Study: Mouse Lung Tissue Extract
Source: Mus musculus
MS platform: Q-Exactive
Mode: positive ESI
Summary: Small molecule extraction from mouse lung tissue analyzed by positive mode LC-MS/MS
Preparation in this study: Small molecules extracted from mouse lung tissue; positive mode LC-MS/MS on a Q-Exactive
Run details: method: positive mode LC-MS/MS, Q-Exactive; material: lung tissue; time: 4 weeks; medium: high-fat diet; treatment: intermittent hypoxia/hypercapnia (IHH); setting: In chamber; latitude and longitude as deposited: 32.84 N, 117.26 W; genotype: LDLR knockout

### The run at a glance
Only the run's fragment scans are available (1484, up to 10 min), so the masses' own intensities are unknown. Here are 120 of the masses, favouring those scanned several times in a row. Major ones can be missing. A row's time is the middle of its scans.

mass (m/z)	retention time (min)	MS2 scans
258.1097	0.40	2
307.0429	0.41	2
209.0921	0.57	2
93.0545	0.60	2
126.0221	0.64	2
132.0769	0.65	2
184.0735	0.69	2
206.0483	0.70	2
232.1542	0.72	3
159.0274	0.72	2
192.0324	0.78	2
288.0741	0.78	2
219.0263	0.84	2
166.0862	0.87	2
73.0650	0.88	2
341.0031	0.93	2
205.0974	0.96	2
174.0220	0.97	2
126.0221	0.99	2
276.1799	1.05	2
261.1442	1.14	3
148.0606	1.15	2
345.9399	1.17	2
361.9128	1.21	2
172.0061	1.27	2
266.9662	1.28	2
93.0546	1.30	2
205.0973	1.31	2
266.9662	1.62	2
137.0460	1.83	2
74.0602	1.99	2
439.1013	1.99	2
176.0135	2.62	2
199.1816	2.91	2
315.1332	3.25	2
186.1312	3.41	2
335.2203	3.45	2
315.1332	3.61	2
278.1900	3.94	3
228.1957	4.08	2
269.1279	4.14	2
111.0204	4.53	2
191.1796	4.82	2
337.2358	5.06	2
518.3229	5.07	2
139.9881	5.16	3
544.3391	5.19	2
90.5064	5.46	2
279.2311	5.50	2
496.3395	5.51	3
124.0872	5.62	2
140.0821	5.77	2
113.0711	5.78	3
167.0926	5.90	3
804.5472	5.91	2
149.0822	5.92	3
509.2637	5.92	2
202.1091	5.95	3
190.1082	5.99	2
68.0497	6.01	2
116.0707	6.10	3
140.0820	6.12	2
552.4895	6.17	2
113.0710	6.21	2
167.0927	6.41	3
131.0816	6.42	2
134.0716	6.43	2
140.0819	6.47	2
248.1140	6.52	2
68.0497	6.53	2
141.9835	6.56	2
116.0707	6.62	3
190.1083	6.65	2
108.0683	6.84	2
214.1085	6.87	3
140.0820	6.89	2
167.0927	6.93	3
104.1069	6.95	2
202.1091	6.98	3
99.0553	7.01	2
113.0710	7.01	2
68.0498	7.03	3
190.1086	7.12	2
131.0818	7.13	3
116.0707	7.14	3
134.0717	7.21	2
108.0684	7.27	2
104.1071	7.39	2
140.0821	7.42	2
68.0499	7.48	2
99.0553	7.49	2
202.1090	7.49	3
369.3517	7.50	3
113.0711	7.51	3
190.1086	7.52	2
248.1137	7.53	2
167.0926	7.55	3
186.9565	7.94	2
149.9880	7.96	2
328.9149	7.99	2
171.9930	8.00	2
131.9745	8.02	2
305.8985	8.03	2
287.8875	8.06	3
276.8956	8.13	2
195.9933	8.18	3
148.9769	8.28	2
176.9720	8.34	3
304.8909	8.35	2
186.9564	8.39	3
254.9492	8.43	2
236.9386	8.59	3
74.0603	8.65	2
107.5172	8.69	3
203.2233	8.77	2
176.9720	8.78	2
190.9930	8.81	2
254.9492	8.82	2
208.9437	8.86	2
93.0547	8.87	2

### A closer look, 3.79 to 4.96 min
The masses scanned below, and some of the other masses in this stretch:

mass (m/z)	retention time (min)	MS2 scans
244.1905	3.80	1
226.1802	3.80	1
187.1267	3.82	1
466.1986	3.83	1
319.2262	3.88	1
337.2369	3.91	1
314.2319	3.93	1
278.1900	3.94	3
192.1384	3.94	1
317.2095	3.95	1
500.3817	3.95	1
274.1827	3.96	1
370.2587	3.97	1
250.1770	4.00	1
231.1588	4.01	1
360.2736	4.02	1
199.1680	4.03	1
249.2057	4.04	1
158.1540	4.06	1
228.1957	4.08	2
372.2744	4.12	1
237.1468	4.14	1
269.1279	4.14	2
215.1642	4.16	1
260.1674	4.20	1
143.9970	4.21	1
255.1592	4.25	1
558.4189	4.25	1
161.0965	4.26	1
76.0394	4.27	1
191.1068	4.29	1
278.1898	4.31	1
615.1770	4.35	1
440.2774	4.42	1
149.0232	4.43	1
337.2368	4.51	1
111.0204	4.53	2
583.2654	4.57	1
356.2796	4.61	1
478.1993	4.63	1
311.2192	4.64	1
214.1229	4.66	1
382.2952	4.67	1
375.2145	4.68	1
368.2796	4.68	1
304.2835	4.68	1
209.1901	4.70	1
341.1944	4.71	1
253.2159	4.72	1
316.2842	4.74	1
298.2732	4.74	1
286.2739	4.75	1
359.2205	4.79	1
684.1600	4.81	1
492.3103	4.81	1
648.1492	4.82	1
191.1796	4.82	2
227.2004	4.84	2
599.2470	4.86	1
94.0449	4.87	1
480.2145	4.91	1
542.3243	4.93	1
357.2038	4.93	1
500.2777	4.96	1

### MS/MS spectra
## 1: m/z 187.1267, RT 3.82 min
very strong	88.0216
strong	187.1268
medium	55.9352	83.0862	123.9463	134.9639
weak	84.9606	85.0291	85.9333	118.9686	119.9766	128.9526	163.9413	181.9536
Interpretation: Tentatively 3-cyclohexyl-1,1-dimethylthiourea, CN(C)C(=S)NC1CCCCC1 (C9H18N2S, [M+H]+).
Peaks:
83.0862 = C6H11+ (loss of C3H8N2S)
88.0216 = C3H6NS+ (loss of C6H13N)
187.1268 = precursor
Chance of each structure for C9H18N2S [M+H]+:
3-cyclohexyl-1,1-dimethylthiourea, CN(C)C(=S)NC1CCCCC1 (0.56)
other (0.44)

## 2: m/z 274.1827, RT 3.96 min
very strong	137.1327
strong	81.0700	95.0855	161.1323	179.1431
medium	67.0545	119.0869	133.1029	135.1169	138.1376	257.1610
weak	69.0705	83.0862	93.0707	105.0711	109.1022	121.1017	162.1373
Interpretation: Composition C14H28NO2S+; not identified further.
Peaks:
67.0545 = C5H7+
69.0705 = C5H9+
81.0700 = C6H9+ (loss of C8H19NO2S)
83.0862 = C6H11+ (loss of C8H17NO2S)
93.0707 = C7H9+
95.0855 = C7H11+ (loss of C7H17NO2S)
105.0711 = C8H9+
109.1022 = C8H13+ (loss of C6H15NO2S)
121.1017 = C9H13+
135.1169 = C10H15+
137.1327 = C10H17+ (loss of C4H11NO2S)
161.1323 = C12H17+
179.1431 = C12H19O+

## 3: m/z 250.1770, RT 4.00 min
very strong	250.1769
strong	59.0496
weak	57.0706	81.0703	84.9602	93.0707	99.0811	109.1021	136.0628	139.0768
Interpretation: [M+Na]+ of C13H25NO2; a weak lead is 13-aminotridec-8-enoic acid, NCCCCC=CCCCCCCC(=O)O or something close to it. This ion alone may not settle the call.
Peaks:
57.0706 = C4H9+ (loss of C9H16NNaO2)
59.0496 = C3H7O+ (loss of C10H18NNaO)
81.0703 = C6H9+ (loss of C7H16NNaO2)
93.0707 = C7H9+
99.0811 = C6H11O+ (loss of C7H14NNaO)
109.1021 = C8H13+ (loss of C5H12NNaO2)
250.1769 = precursor

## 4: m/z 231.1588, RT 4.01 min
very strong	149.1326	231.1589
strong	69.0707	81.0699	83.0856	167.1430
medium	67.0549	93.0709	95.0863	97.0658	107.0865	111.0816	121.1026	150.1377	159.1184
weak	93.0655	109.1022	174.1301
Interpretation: Ion C12H23O4+, likely [M+H]+ of C12H22O4; structure open.
Peaks:
67.0549 = C5H7+ (loss of C7H16O4)
69.0707 = C5H9+ (loss of C7H14O4)
81.0699 = C6H9+ (loss of C6H14O4)
83.0856 = C6H11+ (loss of C6H12O4)
93.0709 = C7H9+
95.0863 = C7H11+ (loss of C5H12O4)
97.0658 = C6H9O+ (loss of C6H14O3)
107.0865 = C8H11+
109.1022 = C8H13+ (loss of C4H10O4)
111.0816 = C7H11O+ (loss of C5H12O3)
149.1326 = C11H17+
167.1430 = C11H19O+ (loss of CH2O2 + H2O)
231.1589 = precursor
Chance of each structure for C12H22O4 [M+H]+:
Dodecanedioic acid, O=C(O)CCCCCCCCCCC(=O)O (0.39)
other (0.61)

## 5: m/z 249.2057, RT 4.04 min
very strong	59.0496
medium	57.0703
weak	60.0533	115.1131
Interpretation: Ion C13H29O4+, likely [M+H]+ of C13H28O4; structure open.
Peaks:
57.0703 = C4H9+ (loss of C9H20O4)
59.0496 = C3H7O+ (loss of C10H22O3)
Chance of each structure for C13H28O4 [M+H]+:
Tri(propylene glycol) butyl ether, CCCCOCC(C)OCC(C)OCC(C)O (0.08)
2-[2-(2-butoxypropoxy)propoxy]propan-1-ol, CCCCOC(C)COC(C)COC(C)CO (0.04)
3-[3-(3-butoxypropoxy)propoxy]propan-1-ol, CCCCOCCCOCCCOCCCO (0.04)
other (0.84)

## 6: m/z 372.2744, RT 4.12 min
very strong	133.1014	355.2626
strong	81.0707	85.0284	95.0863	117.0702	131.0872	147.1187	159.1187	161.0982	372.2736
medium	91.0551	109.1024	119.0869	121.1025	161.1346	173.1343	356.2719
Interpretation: acylcarnitine; CAR 13:1;O; C20H37NO5; [M+H]+. The places of the oxygens and of any double bond are not determined.
Peaks:
81.0707 = C6H9+
85.0284 = C4H5O2+
91.0551 = C7H7+
95.0863 = C7H11+
117.0702 = C9H9+
133.1014 = C10H13+
372.2736 = precursor

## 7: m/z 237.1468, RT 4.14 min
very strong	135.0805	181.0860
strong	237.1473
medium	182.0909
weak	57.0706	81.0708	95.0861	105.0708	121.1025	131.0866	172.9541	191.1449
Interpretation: Composition C14H21O3+; not identified further.
Peaks:
57.0706 = C4H9+ (loss of C10H12O3)
81.0708 = C6H9+ (loss of C8H12O3)
95.0861 = C7H11+ (loss of C7H10O3)
105.0708 = C8H9+ (loss of C6H12O3)
131.0866 = C10H11+ (loss of C4H10O3)
135.0805 = C9H11O+ (loss of C5H10O2)
181.0860 = C10H13O3+ (loss of C4H8)
237.1473 = precursor

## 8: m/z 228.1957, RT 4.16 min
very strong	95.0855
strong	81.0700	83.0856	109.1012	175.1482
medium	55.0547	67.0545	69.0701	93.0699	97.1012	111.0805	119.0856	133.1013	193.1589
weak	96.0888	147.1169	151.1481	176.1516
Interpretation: Elutes with scan 3, and together they fit one molecule, C13H25NO2, as [M+Na]+ there and [M+H]+ here. So this ion is probably C13H26NO2+.
Peaks:
55.0547 = C4H7+ (loss of C9H19NO2)
67.0545 = C5H7+ (loss of C8H19NO2)
69.0701 = C5H9+ (loss of C8H17NO2)
81.0700 = C6H9+ (loss of C7H17NO2)
83.0856 = C6H11+ (loss of C7H15NO2)
93.0699 = C7H9+
95.0855 = C7H11+ (loss of C6H15NO2)
97.1012 = C7H13+ (loss of C6H13NO2)
109.1012 = C8H13+ (loss of C5H13NO2)
111.0805 = C7H11O+ (loss of C6H15NO)
119.0856 = C9H11+
133.1013 = C10H13+
147.1169 = C11H15+
151.1481 = C11H19+ (loss of C2H7NO2)
175.1482 = C13H19+ (loss of 2 H2O + NH3)
193.1589 = C13H21O+ (loss of H2O + NH3)

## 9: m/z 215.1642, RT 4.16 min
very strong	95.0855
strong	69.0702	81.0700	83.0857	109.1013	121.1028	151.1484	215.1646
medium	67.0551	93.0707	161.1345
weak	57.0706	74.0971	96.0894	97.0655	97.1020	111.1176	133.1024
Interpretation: Ion C12H23O3+, likely [M+H]+ of C12H22O3; structure open.
Peaks:
57.0706 = C4H9+ (loss of C8H14O3)
67.0551 = C5H7+ (loss of C7H16O3)
69.0702 = C5H9+ (loss of C7H14O3)
81.0700 = C6H9+ (loss of C6H14O3)
83.0857 = C6H11+ (loss of C6H12O3)
93.0707 = C7H9+
95.0855 = C7H11+ (loss of C5H12O3)
97.0655 = C6H9O+ (loss of C6H14O2)
97.1020 = C7H13+ (loss of C5H10O3)
109.1013 = C8H13+ (loss of C4H10O3)
111.1176 = C8H15+ (loss of C4H8O3)
133.1024 = C10H13+
151.1484 = C11H19+ (loss of CH2O2 + H2O)
215.1646 = precursor

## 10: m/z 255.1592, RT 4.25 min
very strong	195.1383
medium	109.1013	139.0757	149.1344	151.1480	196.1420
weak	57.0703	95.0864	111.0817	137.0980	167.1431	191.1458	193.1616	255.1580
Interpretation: Ion C14H23O4+, likely [M+H]+ of C14H22O4; structure open.
Peaks:
57.0703 = C4H9+ (loss of C10H14O4)
95.0864 = C7H11+ (loss of C7H12O4)
109.1013 = C8H13+ (loss of C6H10O4)
139.0757 = C8H11O2+ (loss of C6H12O2)
151.1480 = C11H19+ (loss of C3H4O4)
167.1431 = C11H19O+ (loss of C3H4O3)
195.1383 = C12H19O2+ (loss of C2H4O2)
255.1580 = precursor

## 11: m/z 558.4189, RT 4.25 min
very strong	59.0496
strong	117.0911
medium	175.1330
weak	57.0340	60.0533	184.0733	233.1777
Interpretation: PPG (9), CC(O)COC(C)COC(C)COC(C)COC(C)COC(C)COC(C)COC(C)COC(C)CO; C27H56O10, [M+NH4]+. No standard was run. Likely class: Organooxygen compounds.
Peaks:
57.0340 = C3H5O+
59.0496 = C3H7O+
117.0911 = C6H13O2+
175.1330 = C9H19O3+
Chance of each structure for C27H56O10 [M+NH4]+:
PPG (9), CC(O)COC(C)COC(C)COC(C)COC(C)COC(C)COC(C)COC(C)COC(C)CO (0.96)
other (0.04)

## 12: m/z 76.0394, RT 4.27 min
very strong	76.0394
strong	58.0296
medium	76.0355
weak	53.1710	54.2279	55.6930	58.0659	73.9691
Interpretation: Ion C2H6NO2+, likely [M+H]+ of C2H5NO2; structure open.
Peaks:
58.0296 = C2H4NO+ (loss of H2O)
76.0394 = precursor
Chance of each structure for C2H5NO2 [M+H]+:
Glycine, NCC(=O)O (0.35)
2-hydroxyacetamide, NC(=O)CO (0.10)
Methyl carbamate, COC(N)=O (0.08)
other (0.47)

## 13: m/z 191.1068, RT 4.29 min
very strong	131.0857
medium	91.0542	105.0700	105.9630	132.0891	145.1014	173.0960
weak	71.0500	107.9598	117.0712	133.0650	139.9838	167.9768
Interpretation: Composition C12H15O2+; not identified further.
Peaks:
71.0500 = C4H7O+ (loss of C8H8O)
91.0542 = C7H7+ (loss of C5H8O2)
105.0700 = C8H9+ (loss of C4H6O2)
131.0857 = C10H11+ (loss of C2H4O2)
133.0650 = C9H9O+ (loss of C3H6O)
145.1014 = C11H13+ (loss of CH2O2)
173.0960 = C12H13O+ (loss of H2O)

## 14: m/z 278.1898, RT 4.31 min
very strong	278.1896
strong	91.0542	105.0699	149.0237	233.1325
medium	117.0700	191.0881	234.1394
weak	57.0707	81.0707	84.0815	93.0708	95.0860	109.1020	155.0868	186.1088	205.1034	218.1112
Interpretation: Composition C20H24N+; not identified further.
Peaks:
57.0707 = C4H9+
81.0707 = C6H9+ (loss of C14H15N)
84.0815 = C5H10N+ (loss of C15H14)
91.0542 = C7H7+ (loss of C13H17N)
93.0708 = C7H9+ (loss of C13H15N)
95.0860 = C7H11+ (loss of C13H13N)
105.0699 = C8H9+ (loss of C12H15N)
109.1020 = C8H13+ (loss of C12H11N)
117.0700 = C9H9+ (loss of C11H15N)
233.1325 = C18H17+ (loss of C2H7N)
234.1394 = C18H18+•
278.1896 = precursor

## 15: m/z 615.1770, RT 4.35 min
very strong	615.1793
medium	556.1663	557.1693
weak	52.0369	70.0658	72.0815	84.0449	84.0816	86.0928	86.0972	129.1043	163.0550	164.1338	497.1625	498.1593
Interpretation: Small ions: 86.0972 C5H12N+, 84.0816 C5H10N+, 84.0449 C4H6NO+, 72.0815 C4H10N+, 70.0658 C4H8N+.

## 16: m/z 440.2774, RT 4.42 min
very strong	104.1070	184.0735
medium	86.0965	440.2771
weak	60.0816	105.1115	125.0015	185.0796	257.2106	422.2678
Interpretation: [M+H]+ of LPC 12:0, C20H42NO7P (rule-based lipid annotation).
Peaks:
60.0816 = C3H10N+
86.0965 = C5H12N+
104.1070 = C5H14NO+
184.0735 = C5H15NO4P+
257.2106 = C15H29O3+ (loss of C5H14NO4P)
422.2678 = C20H41NO6P+ (loss of H2O)
440.2771 = precursor

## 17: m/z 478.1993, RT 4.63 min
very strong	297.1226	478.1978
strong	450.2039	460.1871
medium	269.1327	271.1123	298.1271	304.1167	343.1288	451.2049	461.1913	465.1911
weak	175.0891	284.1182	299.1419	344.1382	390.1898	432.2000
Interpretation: Composition C26H28N3O6+; not identified further.
Peaks:
269.1327 = C21H17+
271.1123 = C20H15O+
284.1182 = C19H14N3+ (loss of C7H14O6)
297.1226 = C17H17N2O3+ (loss of C9H11NO3)
304.1167 = C16H18NO5+ (loss of C10H10N2O)
343.1288 = C18H19N2O5+ (loss of C8H9NO)
344.1382 = C21H18N3O2+ (loss of C5H10O4)
450.2039 = C25H28N3O5+ (loss of CO)
460.1871 = C26H26N3O5+ (loss of H2O)
465.1911 = C25H27N3O6+•
478.1978 = precursor

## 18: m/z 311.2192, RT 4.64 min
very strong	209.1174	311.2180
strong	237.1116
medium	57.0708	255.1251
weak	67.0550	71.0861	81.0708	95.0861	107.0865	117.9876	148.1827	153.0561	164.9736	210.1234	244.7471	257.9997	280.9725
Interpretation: Small ions: 107.0865 C8H11+, 95.0861 C7H11+, 81.0708 C6H9+, 71.0861 C5H11+, 67.0550 C5H7+, 57.0708 C4H9+.

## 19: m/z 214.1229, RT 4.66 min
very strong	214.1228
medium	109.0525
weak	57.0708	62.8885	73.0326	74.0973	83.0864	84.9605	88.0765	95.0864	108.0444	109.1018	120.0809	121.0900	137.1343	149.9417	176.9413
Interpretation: Ion C14H16NO+, likely [M+H]+ of C14H15NO; structure open.
Peaks:
57.0708 = C4H9+ (loss of C10H7NO)
83.0864 = C6H11+ (loss of C8H5NO)
88.0765 = C4H10NO+ (loss of C10H6)
95.0864 = C7H11+ (loss of C7H5NO)
108.0444 = C6H6NO+ (loss of C8H10)
109.0525 = C6H7NO+•
109.1018 = C8H13+ (loss of C6H3NO)
120.0809 = C8H10N+ (loss of C6H6O)
214.1228 = precursor
Chance of each structure for C14H15NO [M+H]+:
4-(2,6-dimethylanilino)phenol, Cc1cccc(C)c1Nc1ccc(O)cc1 (0.07)
4-(2-ethylanilino)phenol, CCc1ccccc1Nc1ccc(O)cc1 (0.07)
4-(4-ethylanilino)phenol, CCc1ccc(Nc2ccc(O)cc2)cc1 (0.03)
other (0.83)

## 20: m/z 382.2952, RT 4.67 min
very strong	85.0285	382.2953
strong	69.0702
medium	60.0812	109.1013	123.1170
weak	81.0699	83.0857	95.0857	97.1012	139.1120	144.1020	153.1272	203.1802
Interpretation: Composition C22H40NO4+; not identified further.
Peaks:
60.0812 = C3H10N+
69.0702 = C5H9+
81.0699 = C6H9+
83.0857 = C6H11+
85.0285 = C4H5O2+
95.0857 = C7H11+
97.1012 = C7H13+
109.1013 = C8H13+
123.1170 = C9H15+
139.1120 = C9H15O+
144.1020 = C7H14NO2+
153.1272 = C10H17O+
203.1802 = C15H23+ (loss of C7H17NO4)
382.2953 = precursor

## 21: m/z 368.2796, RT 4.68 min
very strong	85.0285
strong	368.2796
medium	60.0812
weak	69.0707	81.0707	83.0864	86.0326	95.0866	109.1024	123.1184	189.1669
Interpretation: Composition C21H38NO4+; not identified further. Likely class: Fatty Acyls.
Peaks:
60.0812 = C3H10N+
69.0707 = C5H9+
81.0707 = C6H9+
83.0864 = C6H11+
85.0285 = C4H5O2+
95.0866 = C7H11+
109.1024 = C8H13+
368.2796 = precursor

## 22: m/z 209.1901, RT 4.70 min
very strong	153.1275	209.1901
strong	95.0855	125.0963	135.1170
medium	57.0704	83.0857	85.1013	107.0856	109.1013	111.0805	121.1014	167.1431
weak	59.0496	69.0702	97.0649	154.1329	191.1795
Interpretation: Composition C14H25O+; not identified further.
Peaks:
57.0704 = C4H9+ (loss of C10H16O)
59.0496 = C3H7O+ (loss of C11H18)
69.0702 = C5H9+ (loss of C9H16O)
83.0857 = C6H11+ (loss of C8H14O)
85.1013 = C6H13+ (loss of C8H12O)
95.0855 = C7H11+ (loss of C7H14O)
97.0649 = C6H9O+ (loss of C8H16)
107.0856 = C8H11+ (loss of C6H14O)
109.1013 = C8H13+ (loss of C6H12O)
111.0805 = C7H11O+ (loss of C7H14)
121.1014 = C9H13+ (loss of C5H12O)
125.0963 = C8H13O+ (loss of C6H12)
135.1170 = C10H15+ (loss of C4H10O)
153.1275 = C10H17O+ (loss of C4H8)
167.1431 = C11H19O+ (loss of C3H6)
191.1795 = C14H23+ (loss of H2O)
209.1901 = precursor

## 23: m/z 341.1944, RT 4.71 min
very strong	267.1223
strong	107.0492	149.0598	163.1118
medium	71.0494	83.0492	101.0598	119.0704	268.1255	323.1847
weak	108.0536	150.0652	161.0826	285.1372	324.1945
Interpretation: Ion C18H29O6+, likely [M+H]+ of C18H28O6; structure open.
Peaks:
71.0494 = C4H7O+
83.0492 = C5H7O+
101.0598 = C5H9O2+
107.0492 = C7H7O+
119.0704 = C5H11O3+
149.0598 = C9H9O2+ (loss of C9H20O4)
163.1118 = C11H15O+ (loss of C7H14O5)
267.1223 = C14H19O5+ (loss of C4H10O)
323.1847 = C18H27O5+ (loss of H2O)
Chance of each structure for C18H28O6 [M+H]+:
CC(C)(C)c1cc(CCC(=O)OCC(CO)(CO)CO)ccc1O (in silico) (0.21)
other (0.79)

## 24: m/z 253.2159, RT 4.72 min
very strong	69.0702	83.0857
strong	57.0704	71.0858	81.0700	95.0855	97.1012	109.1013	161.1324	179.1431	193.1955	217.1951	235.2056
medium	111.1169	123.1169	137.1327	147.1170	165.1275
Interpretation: Composition C16H29O2+; not identified further.
Peaks:
57.0704 = C4H9+ (loss of C12H20O2)
69.0702 = C5H9+ (loss of C11H20O2)
71.0858 = C5H11+ (loss of C11H18O2)
81.0700 = C6H9+ (loss of C10H20O2)
83.0857 = C6H11+ (loss of C10H18O2)
95.0855 = C7H11+ (loss of C9H18O2)
97.1012 = C7H13+ (loss of C9H16O2)
109.1013 = C8H13+ (loss of C8H16O2)
111.1169 = C8H15+ (loss of C8H14O2)
123.1169 = C9H15+ (loss of C7H14O2)
137.1327 = C10H17+ (loss of C6H12O2)
165.1275 = C11H17O+ (loss of C5H12O)
179.1431 = C12H19O+ (loss of C4H10O)
193.1955 = C14H25+ (loss of C2H4O2)
217.1951 = C16H25+ (loss of 2 H2O)
235.2056 = C16H27O+ (loss of H2O)

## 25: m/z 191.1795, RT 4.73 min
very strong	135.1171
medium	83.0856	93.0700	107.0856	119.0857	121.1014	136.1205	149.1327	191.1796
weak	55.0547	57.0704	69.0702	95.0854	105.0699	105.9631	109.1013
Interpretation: Composition C14H23+; not identified further.
Peaks:
55.0547 = C4H7+ (loss of C10H16)
57.0704 = C4H9+ (loss of C10H14)
69.0702 = C5H9+ (loss of C9H14)
83.0856 = C6H11+ (loss of C8H12)
93.0700 = C7H9+ (loss of C7H14)
95.0854 = C7H11+ (loss of C7H12)
105.0699 = C8H9+ (loss of C6H14)
107.0856 = C8H11+ (loss of C6H12)
109.1013 = C8H13+ (loss of C6H10)
119.0857 = C9H11+ (loss of C5H12)
121.1014 = C9H13+ (loss of C5H10)
135.1171 = C10H15+ (loss of C4H8)
149.1327 = C11H17+ (loss of C3H6)
191.1796 = precursor

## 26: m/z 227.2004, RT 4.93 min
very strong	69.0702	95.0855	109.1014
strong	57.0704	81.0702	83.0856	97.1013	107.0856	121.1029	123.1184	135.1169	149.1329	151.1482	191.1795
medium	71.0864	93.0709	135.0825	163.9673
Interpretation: Ion C14H27O2+, likely [M+H]+ of C14H26O2; structure open.
Peaks:
57.0704 = C4H9+ (loss of C10H18O2)
69.0702 = C5H9+ (loss of C9H18O2)
71.0864 = C5H11+ (loss of C9H16O2)
81.0702 = C6H9+ (loss of C8H18O2)
83.0856 = C6H11+ (loss of C8H16O2)
93.0709 = C7H9+
95.0855 = C7H11+ (loss of C7H16O2)
97.1013 = C7H13+ (loss of C7H14O2)
107.0856 = C8H11+
109.1014 = C8H13+ (loss of C6H14O2)
149.1329 = C11H17+
151.1482 = C11H19+ (loss of C3H8O2)
191.1795 = C14H23+ (loss of 2 H2O)

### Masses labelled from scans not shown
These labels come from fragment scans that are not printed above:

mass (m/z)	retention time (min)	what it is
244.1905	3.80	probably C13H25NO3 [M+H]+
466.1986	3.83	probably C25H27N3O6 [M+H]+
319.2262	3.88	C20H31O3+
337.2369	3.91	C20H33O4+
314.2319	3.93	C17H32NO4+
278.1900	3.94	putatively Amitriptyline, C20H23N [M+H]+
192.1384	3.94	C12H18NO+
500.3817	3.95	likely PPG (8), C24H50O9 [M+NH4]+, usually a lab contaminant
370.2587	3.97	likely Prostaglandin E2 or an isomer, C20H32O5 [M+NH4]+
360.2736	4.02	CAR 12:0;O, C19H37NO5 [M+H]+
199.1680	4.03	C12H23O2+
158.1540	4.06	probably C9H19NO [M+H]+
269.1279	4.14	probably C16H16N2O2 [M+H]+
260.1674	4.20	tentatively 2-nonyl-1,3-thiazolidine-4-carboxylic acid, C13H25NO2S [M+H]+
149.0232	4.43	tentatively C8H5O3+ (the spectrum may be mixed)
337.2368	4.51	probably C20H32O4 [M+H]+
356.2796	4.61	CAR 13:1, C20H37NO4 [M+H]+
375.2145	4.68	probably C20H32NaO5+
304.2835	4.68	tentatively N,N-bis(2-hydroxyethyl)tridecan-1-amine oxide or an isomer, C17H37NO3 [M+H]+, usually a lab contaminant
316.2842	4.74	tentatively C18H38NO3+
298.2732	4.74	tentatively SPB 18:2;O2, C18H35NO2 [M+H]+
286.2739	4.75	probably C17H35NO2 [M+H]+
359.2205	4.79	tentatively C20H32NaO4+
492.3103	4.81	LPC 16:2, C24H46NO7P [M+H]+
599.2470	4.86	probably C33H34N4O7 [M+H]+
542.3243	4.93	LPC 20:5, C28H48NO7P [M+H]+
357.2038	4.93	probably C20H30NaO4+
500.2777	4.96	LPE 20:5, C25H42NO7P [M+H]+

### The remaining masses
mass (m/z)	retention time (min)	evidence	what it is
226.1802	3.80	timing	probably [M+H-H2O]+ of the molecule that gives 244.1905 (C13H25NO3)
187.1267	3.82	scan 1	tentatively 3-cyclohexyl-1,1-dimethylthiourea, C9H18N2S [M+H]+
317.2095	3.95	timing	probably [M+H-2H2O]+ of the molecule that gives 370.2587 (likely Prostaglandin E2 or an isomer)
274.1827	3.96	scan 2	C14H28NO2S+
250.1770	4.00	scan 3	tentatively 13-aminotridec-8-enoic acid or an isomer, C13H25NO2 [M+Na]+
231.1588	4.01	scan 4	probably C12H22O4 [M+H]+
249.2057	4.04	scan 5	probably C13H28O4 [M+H]+
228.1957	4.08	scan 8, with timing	probably [M+H]+ of the molecule that gives 250.1770 (tentatively 13-aminotridec-8-enoic acid or an isomer)
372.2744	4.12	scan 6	CAR 13:1;O, C20H37NO5 [M+H]+
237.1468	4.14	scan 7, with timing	C14H21O3+, though it may just be [M+Na]+ of the molecule that gives 215.1642 (C12H22O3)
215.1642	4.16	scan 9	probably C12H22O3 [M+H]+
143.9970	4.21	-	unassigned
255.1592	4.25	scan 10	probably C14H22O4 [M+H]+
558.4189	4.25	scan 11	PPG (9), C27H56O10 [M+NH4]+, usually a lab contaminant
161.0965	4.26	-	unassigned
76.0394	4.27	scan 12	probably C2H5NO2 [M+H]+
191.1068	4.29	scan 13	C12H15O2+
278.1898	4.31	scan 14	C20H24N+
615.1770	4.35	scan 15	unassigned
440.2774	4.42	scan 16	LPC 12:0, C20H42NO7P [M+H]+
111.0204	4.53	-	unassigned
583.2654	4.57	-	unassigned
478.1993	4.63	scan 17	C26H28N3O6+
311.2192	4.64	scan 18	unassigned
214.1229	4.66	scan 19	probably C14H15NO [M+H]+
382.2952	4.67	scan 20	C22H40NO4+
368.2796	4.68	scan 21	C21H38NO4+
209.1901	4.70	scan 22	C14H25O+
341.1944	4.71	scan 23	probably C18H28O6 [M+H]+
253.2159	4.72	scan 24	C16H29O2+
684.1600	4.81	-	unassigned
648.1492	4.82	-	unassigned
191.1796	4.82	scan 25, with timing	probably [M+H-2H2O]+ of the molecule that gives 227.2004 (C14H26O2)
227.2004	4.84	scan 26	probably C14H26O2 [M+H]+
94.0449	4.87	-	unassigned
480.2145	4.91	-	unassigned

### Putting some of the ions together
- At 3.80 min, 2 masses probably come from one molecule, C13H25NO3: 244.1905 [M+H]+ and 226.1802 [M+H-H2O]+.
- At 3.97 min, 2 masses probably come from one molecule, likely Prostaglandin E2 or an isomer (C20H32O5): 370.2587 [M+NH4]+ and 317.2095 [M+H-2H2O]+.
- At 4.00 min, 2 masses probably come from one molecule, tentatively 13-aminotridec-8-enoic acid or an isomer (C13H25NO2): 250.1770 [M+Na]+ and 228.1957 [M+H]+.
- At 4.84 min, 2 masses probably come from one molecule, C14H26O2: 227.2004 [M+H]+ and 191.1796 [M+H-2H2O]+.